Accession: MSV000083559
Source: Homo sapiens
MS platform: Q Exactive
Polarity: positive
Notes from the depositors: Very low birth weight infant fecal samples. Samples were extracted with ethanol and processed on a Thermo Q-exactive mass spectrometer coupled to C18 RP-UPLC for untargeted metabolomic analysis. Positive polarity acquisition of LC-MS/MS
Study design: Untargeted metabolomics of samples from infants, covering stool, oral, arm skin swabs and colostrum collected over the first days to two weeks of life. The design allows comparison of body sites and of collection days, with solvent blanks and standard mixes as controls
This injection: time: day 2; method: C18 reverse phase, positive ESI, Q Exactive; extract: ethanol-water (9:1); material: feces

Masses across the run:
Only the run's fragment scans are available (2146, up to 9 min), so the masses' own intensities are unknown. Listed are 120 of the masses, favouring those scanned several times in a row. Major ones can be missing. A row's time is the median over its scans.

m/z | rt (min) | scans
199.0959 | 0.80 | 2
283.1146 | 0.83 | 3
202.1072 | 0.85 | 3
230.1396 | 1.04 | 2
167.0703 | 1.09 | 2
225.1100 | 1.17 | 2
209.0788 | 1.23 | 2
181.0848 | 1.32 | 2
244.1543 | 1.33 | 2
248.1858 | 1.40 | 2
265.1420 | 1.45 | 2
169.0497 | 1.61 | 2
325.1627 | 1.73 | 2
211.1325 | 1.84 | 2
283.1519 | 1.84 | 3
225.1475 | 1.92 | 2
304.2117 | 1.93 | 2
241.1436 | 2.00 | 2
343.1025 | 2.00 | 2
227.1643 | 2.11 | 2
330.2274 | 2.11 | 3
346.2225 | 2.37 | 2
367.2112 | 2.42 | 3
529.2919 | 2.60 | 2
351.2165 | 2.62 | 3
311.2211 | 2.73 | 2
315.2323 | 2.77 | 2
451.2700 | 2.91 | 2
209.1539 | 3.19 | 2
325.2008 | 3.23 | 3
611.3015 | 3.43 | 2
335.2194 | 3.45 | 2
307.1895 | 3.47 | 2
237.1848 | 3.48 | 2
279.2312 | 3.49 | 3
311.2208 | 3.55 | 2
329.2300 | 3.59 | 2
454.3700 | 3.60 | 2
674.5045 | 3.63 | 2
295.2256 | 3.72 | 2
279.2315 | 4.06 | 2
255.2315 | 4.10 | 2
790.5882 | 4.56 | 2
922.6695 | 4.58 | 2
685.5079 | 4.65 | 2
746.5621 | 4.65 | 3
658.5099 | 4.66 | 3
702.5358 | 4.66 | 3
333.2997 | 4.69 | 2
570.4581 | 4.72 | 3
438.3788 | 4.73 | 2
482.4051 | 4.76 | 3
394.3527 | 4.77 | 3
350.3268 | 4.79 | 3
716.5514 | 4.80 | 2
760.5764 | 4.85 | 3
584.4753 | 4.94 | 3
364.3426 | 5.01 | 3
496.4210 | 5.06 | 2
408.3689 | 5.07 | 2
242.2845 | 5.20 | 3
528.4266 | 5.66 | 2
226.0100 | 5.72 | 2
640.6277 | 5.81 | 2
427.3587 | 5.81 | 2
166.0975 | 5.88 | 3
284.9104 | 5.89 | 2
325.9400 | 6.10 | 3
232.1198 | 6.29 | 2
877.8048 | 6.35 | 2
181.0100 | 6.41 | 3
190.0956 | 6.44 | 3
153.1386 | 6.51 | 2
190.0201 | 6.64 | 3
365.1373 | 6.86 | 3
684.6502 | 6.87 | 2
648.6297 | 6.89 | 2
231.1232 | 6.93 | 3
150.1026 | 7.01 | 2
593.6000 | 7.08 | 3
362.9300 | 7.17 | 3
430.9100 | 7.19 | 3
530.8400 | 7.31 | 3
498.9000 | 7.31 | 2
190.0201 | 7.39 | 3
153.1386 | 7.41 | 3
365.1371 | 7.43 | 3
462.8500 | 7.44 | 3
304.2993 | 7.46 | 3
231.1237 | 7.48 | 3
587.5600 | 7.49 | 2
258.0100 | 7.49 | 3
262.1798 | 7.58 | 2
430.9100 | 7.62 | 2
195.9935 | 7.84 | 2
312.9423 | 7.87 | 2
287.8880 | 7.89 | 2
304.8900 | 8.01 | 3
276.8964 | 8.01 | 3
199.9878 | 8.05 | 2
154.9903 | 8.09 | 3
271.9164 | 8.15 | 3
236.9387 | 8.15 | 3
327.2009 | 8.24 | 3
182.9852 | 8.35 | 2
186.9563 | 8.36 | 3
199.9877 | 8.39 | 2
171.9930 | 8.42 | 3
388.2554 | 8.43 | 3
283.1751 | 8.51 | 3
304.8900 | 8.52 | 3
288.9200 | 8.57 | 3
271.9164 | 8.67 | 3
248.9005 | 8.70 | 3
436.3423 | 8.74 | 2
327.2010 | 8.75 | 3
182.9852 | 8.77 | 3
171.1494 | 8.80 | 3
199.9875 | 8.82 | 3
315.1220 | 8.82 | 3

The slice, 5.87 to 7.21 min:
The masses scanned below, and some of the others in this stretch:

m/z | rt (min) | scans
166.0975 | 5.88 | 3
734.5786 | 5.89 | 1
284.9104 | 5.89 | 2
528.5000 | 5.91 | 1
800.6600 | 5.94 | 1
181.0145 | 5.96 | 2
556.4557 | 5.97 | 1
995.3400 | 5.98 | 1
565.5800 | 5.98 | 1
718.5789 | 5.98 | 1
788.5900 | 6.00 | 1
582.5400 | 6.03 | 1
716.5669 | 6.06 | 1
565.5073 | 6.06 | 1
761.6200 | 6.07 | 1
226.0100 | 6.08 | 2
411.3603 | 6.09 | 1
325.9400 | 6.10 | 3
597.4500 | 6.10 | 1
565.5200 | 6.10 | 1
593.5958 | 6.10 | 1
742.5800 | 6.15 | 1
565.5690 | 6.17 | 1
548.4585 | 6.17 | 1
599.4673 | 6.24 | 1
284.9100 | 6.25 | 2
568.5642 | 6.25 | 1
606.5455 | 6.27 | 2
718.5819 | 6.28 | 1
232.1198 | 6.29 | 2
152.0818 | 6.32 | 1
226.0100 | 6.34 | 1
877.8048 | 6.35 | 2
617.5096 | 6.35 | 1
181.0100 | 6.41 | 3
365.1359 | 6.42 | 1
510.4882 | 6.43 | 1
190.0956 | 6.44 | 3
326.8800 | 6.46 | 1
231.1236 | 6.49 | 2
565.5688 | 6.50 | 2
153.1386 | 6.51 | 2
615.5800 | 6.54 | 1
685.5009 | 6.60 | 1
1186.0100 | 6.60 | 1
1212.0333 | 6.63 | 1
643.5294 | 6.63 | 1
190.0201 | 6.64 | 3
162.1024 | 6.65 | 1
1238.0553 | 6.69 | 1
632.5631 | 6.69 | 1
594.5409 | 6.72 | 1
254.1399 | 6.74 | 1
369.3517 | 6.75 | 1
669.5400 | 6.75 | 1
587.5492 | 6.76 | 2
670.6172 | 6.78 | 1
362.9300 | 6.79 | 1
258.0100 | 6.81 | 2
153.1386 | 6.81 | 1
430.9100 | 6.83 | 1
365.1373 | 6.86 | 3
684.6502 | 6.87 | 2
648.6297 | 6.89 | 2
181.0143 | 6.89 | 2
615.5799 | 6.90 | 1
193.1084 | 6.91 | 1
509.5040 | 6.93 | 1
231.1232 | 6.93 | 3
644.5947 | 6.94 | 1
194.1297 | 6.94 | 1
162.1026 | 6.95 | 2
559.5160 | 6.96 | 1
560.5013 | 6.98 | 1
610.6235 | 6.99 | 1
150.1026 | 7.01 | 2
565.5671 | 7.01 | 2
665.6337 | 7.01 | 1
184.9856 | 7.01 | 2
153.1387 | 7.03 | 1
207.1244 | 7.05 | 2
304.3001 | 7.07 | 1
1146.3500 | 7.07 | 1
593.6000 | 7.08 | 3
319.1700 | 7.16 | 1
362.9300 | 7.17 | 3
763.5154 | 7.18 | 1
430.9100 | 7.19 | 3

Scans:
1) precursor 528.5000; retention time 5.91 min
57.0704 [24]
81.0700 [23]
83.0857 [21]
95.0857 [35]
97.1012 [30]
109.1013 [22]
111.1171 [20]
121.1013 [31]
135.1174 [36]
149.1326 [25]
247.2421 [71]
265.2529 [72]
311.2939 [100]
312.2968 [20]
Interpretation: Ranked ion formulas (unconfirmed): C32H66NO4+, score 0.87. The first would be C32H62O4 as [M+NH4]+. Under C32H66NO4+: peaks explained: 311.2939 C20H39O2+, 265.2529 C18H33O+, 247.2421 C18H31+, 149.1326 C11H17+, 135.1174 C10H15+, 121.1013 C9H13+, 111.1171 C8H15+, 109.1013 C8H13+, 97.1012 C7H13+, 95.0857 C7H11+, 83.0857 C6H11+, 81.0700 C6H9+, 57.0704 C4H9+. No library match.

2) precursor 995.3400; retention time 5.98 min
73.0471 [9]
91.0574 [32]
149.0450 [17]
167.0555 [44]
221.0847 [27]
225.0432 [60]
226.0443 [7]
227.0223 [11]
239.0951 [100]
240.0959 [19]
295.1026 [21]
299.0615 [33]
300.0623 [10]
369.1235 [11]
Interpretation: Reads as siloxane background ion. (p = 0.95)

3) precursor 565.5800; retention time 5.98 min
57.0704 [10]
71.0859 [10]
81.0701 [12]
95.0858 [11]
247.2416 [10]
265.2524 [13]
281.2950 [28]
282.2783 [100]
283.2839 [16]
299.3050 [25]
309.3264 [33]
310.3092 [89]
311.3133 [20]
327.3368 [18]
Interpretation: Small ions: 95.0858 C7H11+, 81.0701 C6H9+, 71.0859 C5H11+, 57.0704 C4H9+. No confident formula. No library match.

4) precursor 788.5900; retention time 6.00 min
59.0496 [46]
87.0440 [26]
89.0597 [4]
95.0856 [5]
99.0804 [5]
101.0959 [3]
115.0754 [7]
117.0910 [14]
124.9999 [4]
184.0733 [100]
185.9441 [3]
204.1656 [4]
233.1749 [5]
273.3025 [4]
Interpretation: Small ions: 87.0440 C4H7O2+, 59.0496 C3H7O+. No confident formula. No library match.

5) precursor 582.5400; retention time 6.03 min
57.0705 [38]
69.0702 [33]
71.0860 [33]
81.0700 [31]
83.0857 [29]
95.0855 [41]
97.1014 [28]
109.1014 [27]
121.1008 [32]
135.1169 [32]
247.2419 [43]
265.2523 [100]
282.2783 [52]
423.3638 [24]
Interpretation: Small ions: 135.1169 C10H15+, 121.1008 C9H13+, 109.1014 C8H13+, 97.1014 C7H13+, 95.0855 C7H11+, 83.0857 C6H11+, 81.0700 C6H9+, 71.0860 C5H11+, 69.0702 C5H9+, 57.0705 C4H9+. No confident formula. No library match.

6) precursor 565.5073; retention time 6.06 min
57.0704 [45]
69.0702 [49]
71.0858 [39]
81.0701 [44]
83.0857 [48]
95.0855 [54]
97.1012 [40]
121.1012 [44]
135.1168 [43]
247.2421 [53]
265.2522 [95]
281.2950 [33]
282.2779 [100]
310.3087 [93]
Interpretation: Small ions: 135.1168 C10H15+, 121.1012 C9H13+, 97.1012 C7H13+, 95.0855 C7H11+, 83.0857 C6H11+, 81.0701 C6H9+, 71.0858 C5H11+, 69.0702 C5H9+, 57.0704 C4H9+. No confident formula. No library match.

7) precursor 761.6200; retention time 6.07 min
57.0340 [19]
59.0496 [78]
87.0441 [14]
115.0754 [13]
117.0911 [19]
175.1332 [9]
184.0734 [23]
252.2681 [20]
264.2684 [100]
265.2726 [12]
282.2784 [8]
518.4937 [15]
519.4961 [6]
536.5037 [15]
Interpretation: Small ions: 87.0441 C4H7O2+, 59.0496 C3H7O+, 57.0340 C3H5O+. No confident formula. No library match.

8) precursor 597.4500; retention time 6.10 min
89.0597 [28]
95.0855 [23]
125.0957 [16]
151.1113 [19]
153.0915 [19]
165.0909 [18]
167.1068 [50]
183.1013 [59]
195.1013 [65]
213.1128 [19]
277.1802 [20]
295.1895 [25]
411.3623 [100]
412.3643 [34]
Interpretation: Ion formula probably C36H62NaO5+. This ion alone may not settle the call. (p = 0.50).
Assigned peaks:
95.0855: C7H11+
125.0957: C8H13O+
151.1113: C10H15O+
153.0915: C9H13O2+
165.0909: C10H13O2+
167.1068: C10H15O2+
183.1013: C10H15O3+
195.1013: C11H15O3+
213.1128: C11H17O4+
277.1802: C17H25O3+

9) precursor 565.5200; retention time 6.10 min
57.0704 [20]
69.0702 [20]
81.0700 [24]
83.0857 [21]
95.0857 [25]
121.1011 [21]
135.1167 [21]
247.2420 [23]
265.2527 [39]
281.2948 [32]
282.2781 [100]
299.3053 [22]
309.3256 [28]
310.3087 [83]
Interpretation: Ion formula probably C36H69O4+. A better scan would help confirm this.

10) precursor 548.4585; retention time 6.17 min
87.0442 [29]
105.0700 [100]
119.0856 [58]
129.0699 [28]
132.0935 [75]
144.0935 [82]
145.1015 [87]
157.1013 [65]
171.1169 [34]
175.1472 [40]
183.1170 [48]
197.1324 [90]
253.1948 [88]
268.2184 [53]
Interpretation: Small ions: 171.1169 C13H15+, 157.1013 C12H13+, 145.1015 C11H13+, 129.0699 C10H9+, 119.0856 C9H11+, 105.0700 C8H9+, 87.0442 C4H7O2+. Ranked ion formulas (unconfirmed): C36H58N3O+, score 0.22. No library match.

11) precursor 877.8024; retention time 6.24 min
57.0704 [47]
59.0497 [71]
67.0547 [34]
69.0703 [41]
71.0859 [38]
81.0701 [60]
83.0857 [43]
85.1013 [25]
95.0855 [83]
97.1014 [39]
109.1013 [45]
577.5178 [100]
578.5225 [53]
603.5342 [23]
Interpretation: Ion formula probably C55H106NO6+.

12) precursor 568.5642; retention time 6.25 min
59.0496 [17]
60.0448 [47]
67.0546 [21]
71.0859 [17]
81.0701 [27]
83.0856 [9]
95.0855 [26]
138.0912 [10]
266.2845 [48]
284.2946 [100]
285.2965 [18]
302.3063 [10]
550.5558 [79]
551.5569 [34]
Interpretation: Likely the lipid Cer 36:0;O2 (C36H73NO3, [M+H]+). (p = 0.81).
Assigned peaks:
59.0496: C3H7O+
60.0448: C2H6NO+
67.0546: C5H7+
71.0859: C5H11+
81.0701: C6H9+
83.0856: C6H11+
95.0855: C7H11+
138.0912: C8H12NO+
266.2845: C18H36N+
284.2946: C18H38NO+
302.3063: C18H40NO2+
550.5558: C36H72NO2+ (loss of H2O)

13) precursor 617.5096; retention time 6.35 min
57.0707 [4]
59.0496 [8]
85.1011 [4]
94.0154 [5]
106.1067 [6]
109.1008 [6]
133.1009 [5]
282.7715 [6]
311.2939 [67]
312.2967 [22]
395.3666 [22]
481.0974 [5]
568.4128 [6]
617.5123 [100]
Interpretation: Small ions: 133.1009 C10H13+, 109.1008 C8H13+, 85.1011 C6H13+, 59.0496 C3H7O+, 57.0707 C4H9+. No confident formula. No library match.

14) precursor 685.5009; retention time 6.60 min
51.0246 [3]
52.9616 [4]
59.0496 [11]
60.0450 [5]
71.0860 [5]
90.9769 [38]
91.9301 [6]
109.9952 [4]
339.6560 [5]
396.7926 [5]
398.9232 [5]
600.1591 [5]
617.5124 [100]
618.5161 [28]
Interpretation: Small ions: 71.0860 C5H11+, 60.0450 C2H6NO+, 59.0496 C3H7O+. No confident formula. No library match.

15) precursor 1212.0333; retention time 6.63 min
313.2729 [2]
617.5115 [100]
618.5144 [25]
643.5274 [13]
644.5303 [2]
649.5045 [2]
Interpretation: Ion formula probably C74H140NaO10+. Much of the strong signal is not assigned to this ion.

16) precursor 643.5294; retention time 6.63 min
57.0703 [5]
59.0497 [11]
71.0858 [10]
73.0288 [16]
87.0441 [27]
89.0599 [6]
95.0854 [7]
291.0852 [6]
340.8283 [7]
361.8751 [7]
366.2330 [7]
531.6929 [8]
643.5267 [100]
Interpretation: Ion formula probably C41H71O5+. (p = 0.59).
Assigned peaks:
57.0703: C4H9+
59.0497: C3H7O+
71.0858: C5H11+
73.0288: C3H5O2+
87.0441: C4H7O2+
95.0854: C7H11+
643.5267: precursor

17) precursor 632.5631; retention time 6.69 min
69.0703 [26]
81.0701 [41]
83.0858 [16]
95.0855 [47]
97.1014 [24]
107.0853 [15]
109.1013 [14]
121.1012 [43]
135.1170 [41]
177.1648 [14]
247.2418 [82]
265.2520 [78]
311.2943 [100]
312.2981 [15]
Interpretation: Ranked ion formulas (unconfirmed): C40H74NO4+, score 0.72. The first would be C40H70O4 as [M+NH4]+. Under C40H74NO4+: assigned product ions: 311.2943 C20H39O2+, 265.2520 C18H33O+, 247.2418 C18H31+, 177.1648 C13H21+, 135.1170 C10H15+, 121.1012 C9H13+, 109.1013 C8H13+, 107.0853 C8H11+, 97.1014 C7H13+, 95.0855 C7H11+, 83.0858 C6H11+, 81.0701 C6H9+, 69.0703 C5H9+. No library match.

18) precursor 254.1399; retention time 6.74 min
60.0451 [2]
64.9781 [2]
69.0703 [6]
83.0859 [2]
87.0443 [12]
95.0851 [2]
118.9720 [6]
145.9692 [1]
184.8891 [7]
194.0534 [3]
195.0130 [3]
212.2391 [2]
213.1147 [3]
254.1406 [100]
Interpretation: Small ions: 95.0851 C7H11+, 87.0443 C4H7O2+, 83.0859 C6H11+, 69.0703 C5H9+, 60.0451 C2H6NO+. No confident formula. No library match.

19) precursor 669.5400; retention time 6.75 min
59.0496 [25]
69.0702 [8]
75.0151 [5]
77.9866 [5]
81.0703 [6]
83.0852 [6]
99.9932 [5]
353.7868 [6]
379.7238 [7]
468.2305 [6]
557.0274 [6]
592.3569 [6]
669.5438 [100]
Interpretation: Small ions: 83.0852 C6H11+, 81.0703 C6H9+, 69.0702 C5H9+, 59.0496 C3H7O+. No confident formula. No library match.

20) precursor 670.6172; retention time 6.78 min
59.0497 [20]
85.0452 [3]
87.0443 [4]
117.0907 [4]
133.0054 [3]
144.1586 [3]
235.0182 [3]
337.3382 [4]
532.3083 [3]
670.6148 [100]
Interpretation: Ion formula probably C41H82NO5+. What was isolated is the M+2 isotope of that ion. (p = 0.59)

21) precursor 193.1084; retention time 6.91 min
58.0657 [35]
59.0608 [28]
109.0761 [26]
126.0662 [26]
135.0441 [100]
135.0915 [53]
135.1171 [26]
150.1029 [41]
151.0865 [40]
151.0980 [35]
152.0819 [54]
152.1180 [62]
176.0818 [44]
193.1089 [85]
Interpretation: Ion formula probably C9H13N4O+. This spectrum alone may not be enough to confirm it. (p = 0.68).
Assigned peaks:
58.0657: C3H8N+ (loss of C6H5N3O)
59.0608: C2H7N2+ (loss of C7H6N2O)
109.0761: C6H9N2+ (loss of C3H4N2O)
126.0662: C5H8N3O+ (loss of C4H5N)
135.0915: C8H11N2+ (loss of CH2N2O)
150.1029: C8H12N3+ (loss of HNCO)
151.0865: C8H11N2O+ (loss of CH2N2)
151.0980: C7H11N4+ (loss of C2H2O)
152.0819: C7H10N3O+ (loss of C2H3N)
176.0818: C9H10N3O+ (loss of NH3)
193.1089: precursor

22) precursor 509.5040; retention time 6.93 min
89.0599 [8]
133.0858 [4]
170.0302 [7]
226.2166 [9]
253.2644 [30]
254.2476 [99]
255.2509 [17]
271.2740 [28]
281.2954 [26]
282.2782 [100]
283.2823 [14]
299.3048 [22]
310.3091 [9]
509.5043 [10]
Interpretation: [M+H]+ of C32H64N2O2; probably N-[2-(tetradecanoylamino)ethyl]hexadecanamide, CCCCCCCCCCCCCCCC(=O)NCCNC(=O)CCCCCCCCCCCCC or a near isomer. (p = 0.78).
Assigned peaks:
226.2166: C14H28NO+
253.2644: C16H33N2+
254.2476: C16H32NO+
271.2740: C16H35N2O+
281.2954: C18H37N2+
282.2782: C18H36NO+
299.3048: C18H39N2O+
310.3091: C20H40NO+ (loss of C12H25NO)
509.5043: precursor

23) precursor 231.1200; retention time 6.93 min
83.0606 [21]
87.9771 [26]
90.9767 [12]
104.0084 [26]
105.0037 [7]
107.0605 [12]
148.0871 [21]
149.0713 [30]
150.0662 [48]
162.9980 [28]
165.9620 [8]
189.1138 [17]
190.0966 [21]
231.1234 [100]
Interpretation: Small ions: 107.0605 C6H7N2+, 83.0606 C4H7N2+. No confident formula. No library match.

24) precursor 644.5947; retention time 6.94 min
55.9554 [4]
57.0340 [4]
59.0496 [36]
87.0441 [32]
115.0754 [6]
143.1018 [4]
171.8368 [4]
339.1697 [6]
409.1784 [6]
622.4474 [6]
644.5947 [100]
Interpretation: Tentatively the lipid Cer 40:1;O2 (C40H79NO3, [M+Na]+). This ion alone may not settle the call. (p = 0.63).
Assigned peaks:
57.0340: C3H5O+
59.0496: C3H7O+
87.0441: C4H7O2+
115.0754: C6H11O2+
644.5947: precursor

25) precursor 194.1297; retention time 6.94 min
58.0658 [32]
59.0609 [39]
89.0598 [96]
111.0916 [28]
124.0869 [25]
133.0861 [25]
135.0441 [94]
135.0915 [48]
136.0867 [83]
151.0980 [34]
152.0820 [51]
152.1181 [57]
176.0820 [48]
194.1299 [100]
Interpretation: Ion formula probably C10H16N3O+. (p = 0.52).
Assigned peaks:
58.0658: C3H8N+ (loss of C7H8N2O)
59.0609: C2H7N2+ (loss of C8H9NO)
111.0916: C6H11N2+ (loss of C4H5NO)
124.0869: C6H10N3+ (loss of C4H6O)
135.0915: C8H11N2+ (loss of C2H5NO)
136.0867: C7H10N3+ (loss of C3H6O)
152.0820: C7H10N3O+ (loss of C3H6)
152.1181: C8H14N3+ (loss of C2H2O)
194.1299: precursor

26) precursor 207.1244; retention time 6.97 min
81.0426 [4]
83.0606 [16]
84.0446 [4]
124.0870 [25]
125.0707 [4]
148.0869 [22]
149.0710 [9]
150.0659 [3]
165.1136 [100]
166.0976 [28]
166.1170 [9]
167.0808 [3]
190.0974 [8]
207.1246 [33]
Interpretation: C10H15N4O+; most likely C10H14N4O as [M+H]+. No structure assigned. (p = 0.79).
Assigned peaks:
83.0606: C4H7N2+ (loss of C6H8N2O)
124.0870: C6H10N3+ (loss of C4H5NO)
125.0707: C6H9N2O+ (loss of C4H6N2)
148.0869: C8H10N3+ (loss of C2H5NO)
149.0710: C8H9N2O+ (loss of C2H6N2)
165.1136: C8H13N4+ (loss of C2H2O)
166.0976: C8H12N3O+ (loss of C2H3N)
190.0974: C10H12N3O+ (loss of NH3)
207.1246: precursor

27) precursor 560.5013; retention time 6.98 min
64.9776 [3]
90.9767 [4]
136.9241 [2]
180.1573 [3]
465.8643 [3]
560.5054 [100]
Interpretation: Reads as inorganic or metal-containing ion. (p = 0.65)

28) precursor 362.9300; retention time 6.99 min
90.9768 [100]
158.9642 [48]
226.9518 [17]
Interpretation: Reads as salt cluster ion. (p = 0.97)

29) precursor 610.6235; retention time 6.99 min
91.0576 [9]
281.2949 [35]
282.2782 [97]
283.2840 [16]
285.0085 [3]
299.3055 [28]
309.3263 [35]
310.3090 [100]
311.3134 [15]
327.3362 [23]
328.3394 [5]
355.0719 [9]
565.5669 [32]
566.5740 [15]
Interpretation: Ion formula probably C38H80N3O2+. This ion alone may not settle the call. (p = 0.69).
Assigned peaks:
281.2949: C18H37N2+
282.2782: C18H36NO+
299.3055: C18H39N2O+
309.3263: C20H41N2+
310.3090: C20H40NO+
327.3362: C20H43N2O+
565.5669: C36H73N2O2+ (loss of C2H7N)

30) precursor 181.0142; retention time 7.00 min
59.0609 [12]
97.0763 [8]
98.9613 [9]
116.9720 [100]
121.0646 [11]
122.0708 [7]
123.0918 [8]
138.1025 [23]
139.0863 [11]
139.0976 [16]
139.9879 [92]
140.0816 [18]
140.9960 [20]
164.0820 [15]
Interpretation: Reads as nickel adduct ion (NiC6H9N3+). (p = 0.54)

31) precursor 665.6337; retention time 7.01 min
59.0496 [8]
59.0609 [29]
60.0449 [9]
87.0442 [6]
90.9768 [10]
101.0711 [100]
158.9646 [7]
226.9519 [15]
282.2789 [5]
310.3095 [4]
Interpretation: Ranked ion formulas (unconfirmed): C45H81N2O+, score 0.64. The first would be C45H80N2O as [M+H]+. Under C45H81N2O+: fragment formulas: 282.2789 C18H36NO+, 101.0711 C4H9N2O+, 60.0449 C2H6NO+, 59.0609 C2H7N2+, 59.0496 C3H7O+. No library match.

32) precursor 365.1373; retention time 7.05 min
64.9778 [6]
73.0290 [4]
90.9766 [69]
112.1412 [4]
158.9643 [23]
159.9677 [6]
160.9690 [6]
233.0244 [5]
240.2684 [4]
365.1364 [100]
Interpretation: Composition C20H22NaO5+; not identified further. This ion alone may not settle the call.

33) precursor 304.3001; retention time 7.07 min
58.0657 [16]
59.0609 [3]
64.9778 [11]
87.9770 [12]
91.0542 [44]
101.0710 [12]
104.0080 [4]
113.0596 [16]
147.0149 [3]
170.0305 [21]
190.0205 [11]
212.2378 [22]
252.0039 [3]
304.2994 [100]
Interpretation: Benzododecinium, CCCCCCCCCCCC[N+](C)(C)Cc1ccccc1 or a close isomer (C21H38N, [M]+).

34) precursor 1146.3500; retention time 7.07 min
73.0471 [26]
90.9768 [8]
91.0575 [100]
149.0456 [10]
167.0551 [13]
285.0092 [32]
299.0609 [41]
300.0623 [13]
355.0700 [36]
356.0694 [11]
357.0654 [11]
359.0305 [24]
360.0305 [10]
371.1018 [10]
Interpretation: Reads as siloxane background ion. (p = 0.95)

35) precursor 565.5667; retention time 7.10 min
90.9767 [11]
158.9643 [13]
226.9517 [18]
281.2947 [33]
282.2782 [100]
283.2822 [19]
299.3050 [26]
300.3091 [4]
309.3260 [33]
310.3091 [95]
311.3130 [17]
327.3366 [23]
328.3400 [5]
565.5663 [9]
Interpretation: [M+H]+ of C36H72N2O2; probably N-[2-(hexadecanoylamino)ethyl]octadecanamide, CCCCCCCCCCCCCCCCCC(=O)NCCNC(=O)CCCCCCCCCCCCCCC or a near isomer. (p = 0.73). Class: Fatty Acyls.
Assigned peaks:
281.2947: C18H37N2+
282.2782: C18H36NO+
299.3050: C18H39N2O+
309.3260: C20H41N2+
310.3091: C20H40NO+
327.3366: C20H43N2O+
565.5663: precursor

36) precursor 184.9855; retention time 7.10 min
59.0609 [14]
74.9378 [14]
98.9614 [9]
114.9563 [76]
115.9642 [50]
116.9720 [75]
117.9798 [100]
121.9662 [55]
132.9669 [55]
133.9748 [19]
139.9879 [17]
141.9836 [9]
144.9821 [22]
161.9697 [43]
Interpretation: Reads as inorganic or metal-containing ion. (p = 0.80)

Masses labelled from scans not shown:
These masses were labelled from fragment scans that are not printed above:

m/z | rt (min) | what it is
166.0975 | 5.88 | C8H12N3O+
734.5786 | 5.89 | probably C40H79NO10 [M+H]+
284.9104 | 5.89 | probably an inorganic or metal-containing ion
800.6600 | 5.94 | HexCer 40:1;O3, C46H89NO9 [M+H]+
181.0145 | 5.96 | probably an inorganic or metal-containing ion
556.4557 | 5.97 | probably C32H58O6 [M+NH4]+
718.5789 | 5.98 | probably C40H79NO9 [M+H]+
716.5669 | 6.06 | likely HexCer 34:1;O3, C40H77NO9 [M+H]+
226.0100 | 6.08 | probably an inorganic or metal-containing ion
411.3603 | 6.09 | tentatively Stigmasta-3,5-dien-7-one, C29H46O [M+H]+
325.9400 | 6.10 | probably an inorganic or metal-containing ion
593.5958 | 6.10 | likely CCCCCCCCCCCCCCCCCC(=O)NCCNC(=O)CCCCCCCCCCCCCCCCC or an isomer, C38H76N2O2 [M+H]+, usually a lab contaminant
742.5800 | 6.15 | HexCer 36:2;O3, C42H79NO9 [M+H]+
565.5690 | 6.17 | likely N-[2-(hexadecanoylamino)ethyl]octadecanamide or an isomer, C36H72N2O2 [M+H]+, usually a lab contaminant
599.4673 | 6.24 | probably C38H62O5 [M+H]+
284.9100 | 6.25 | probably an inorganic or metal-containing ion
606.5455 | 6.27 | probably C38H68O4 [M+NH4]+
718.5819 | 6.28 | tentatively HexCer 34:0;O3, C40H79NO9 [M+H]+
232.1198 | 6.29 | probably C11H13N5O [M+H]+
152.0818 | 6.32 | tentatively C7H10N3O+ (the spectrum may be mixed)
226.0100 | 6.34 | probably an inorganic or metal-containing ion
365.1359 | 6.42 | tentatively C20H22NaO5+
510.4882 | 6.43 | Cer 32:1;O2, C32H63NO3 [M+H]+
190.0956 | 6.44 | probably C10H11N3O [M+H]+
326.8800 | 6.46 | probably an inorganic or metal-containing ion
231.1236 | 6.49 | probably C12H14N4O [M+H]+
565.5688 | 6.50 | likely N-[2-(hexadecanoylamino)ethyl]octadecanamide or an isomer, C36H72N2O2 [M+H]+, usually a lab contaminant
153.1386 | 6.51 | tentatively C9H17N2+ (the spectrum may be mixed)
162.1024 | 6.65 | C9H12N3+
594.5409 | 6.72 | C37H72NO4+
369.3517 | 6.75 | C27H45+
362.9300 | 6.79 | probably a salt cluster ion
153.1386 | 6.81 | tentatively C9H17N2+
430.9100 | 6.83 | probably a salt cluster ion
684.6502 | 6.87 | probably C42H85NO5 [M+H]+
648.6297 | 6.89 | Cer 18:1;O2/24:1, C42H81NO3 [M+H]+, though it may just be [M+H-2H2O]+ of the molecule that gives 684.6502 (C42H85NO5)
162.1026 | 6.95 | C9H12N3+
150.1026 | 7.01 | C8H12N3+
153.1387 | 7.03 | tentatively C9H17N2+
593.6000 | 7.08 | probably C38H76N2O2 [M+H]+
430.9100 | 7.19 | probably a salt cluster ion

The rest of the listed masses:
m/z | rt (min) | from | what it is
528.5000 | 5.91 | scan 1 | not assigned
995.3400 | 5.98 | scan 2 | probably a siloxane background ion
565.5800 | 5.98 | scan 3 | not assigned
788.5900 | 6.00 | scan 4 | not assigned
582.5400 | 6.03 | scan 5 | not assigned
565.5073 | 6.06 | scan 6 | not assigned
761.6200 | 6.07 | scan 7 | not assigned
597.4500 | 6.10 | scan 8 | tentatively C36H62NaO5+
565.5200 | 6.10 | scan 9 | tentatively C36H69O4+
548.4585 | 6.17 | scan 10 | not assigned
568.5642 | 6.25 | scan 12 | likely Cer 36:0;O2, C36H73NO3 [M+H]+
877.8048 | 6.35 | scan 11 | perhaps an isotope peak of C55H106NO6+
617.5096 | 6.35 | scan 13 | not assigned
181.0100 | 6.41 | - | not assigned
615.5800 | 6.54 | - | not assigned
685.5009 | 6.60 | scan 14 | not assigned
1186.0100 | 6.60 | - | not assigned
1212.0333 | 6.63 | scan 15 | tentatively C74H140NaO10+ (the spectrum may be mixed)
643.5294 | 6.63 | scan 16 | tentatively C41H71O5+
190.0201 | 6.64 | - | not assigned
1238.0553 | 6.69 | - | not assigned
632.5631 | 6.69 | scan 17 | not assigned
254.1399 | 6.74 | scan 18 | not assigned
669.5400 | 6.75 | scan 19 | not assigned
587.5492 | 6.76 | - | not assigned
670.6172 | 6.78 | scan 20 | perhaps an isotope peak of C41H82NO5+
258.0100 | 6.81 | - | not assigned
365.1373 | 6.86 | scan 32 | probably C20H22NaO5+
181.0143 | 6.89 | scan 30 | probably a nickel adduct ion
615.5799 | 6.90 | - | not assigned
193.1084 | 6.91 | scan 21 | tentatively C9H13N4O+
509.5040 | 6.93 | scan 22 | likely N-[2-(tetradecanoylamino)ethyl]hexadecanamide or an isomer, C32H64N2O2 [M+H]+, usually a lab contaminant
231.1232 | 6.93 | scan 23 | not assigned
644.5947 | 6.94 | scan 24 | tentatively Cer 40:1;O2, C40H79NO3 [M+Na]+
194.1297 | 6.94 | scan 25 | tentatively C10H16N3O+
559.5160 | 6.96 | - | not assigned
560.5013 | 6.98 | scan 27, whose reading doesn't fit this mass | not assigned
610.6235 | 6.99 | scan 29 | tentatively C38H80N3O2+
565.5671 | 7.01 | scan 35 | likely N-[2-(hexadecanoylamino)ethyl]octadecanamide or an isomer, C36H72N2O2 [M+H]+, usually a lab contaminant
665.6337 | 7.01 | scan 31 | not assigned
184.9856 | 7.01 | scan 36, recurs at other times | probably an inorganic or metal-containing ion (perhaps background, or a peak's tail)
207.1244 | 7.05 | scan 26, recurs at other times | probably C10H14N4O [M+H]+ (perhaps background, or a peak's tail)
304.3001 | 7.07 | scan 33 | likely Benzododecinium or an isomer, C21H38N [M]+, usually a lab contaminant
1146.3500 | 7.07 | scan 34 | probably a siloxane background ion
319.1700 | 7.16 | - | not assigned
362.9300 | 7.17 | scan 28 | probably a salt cluster ion
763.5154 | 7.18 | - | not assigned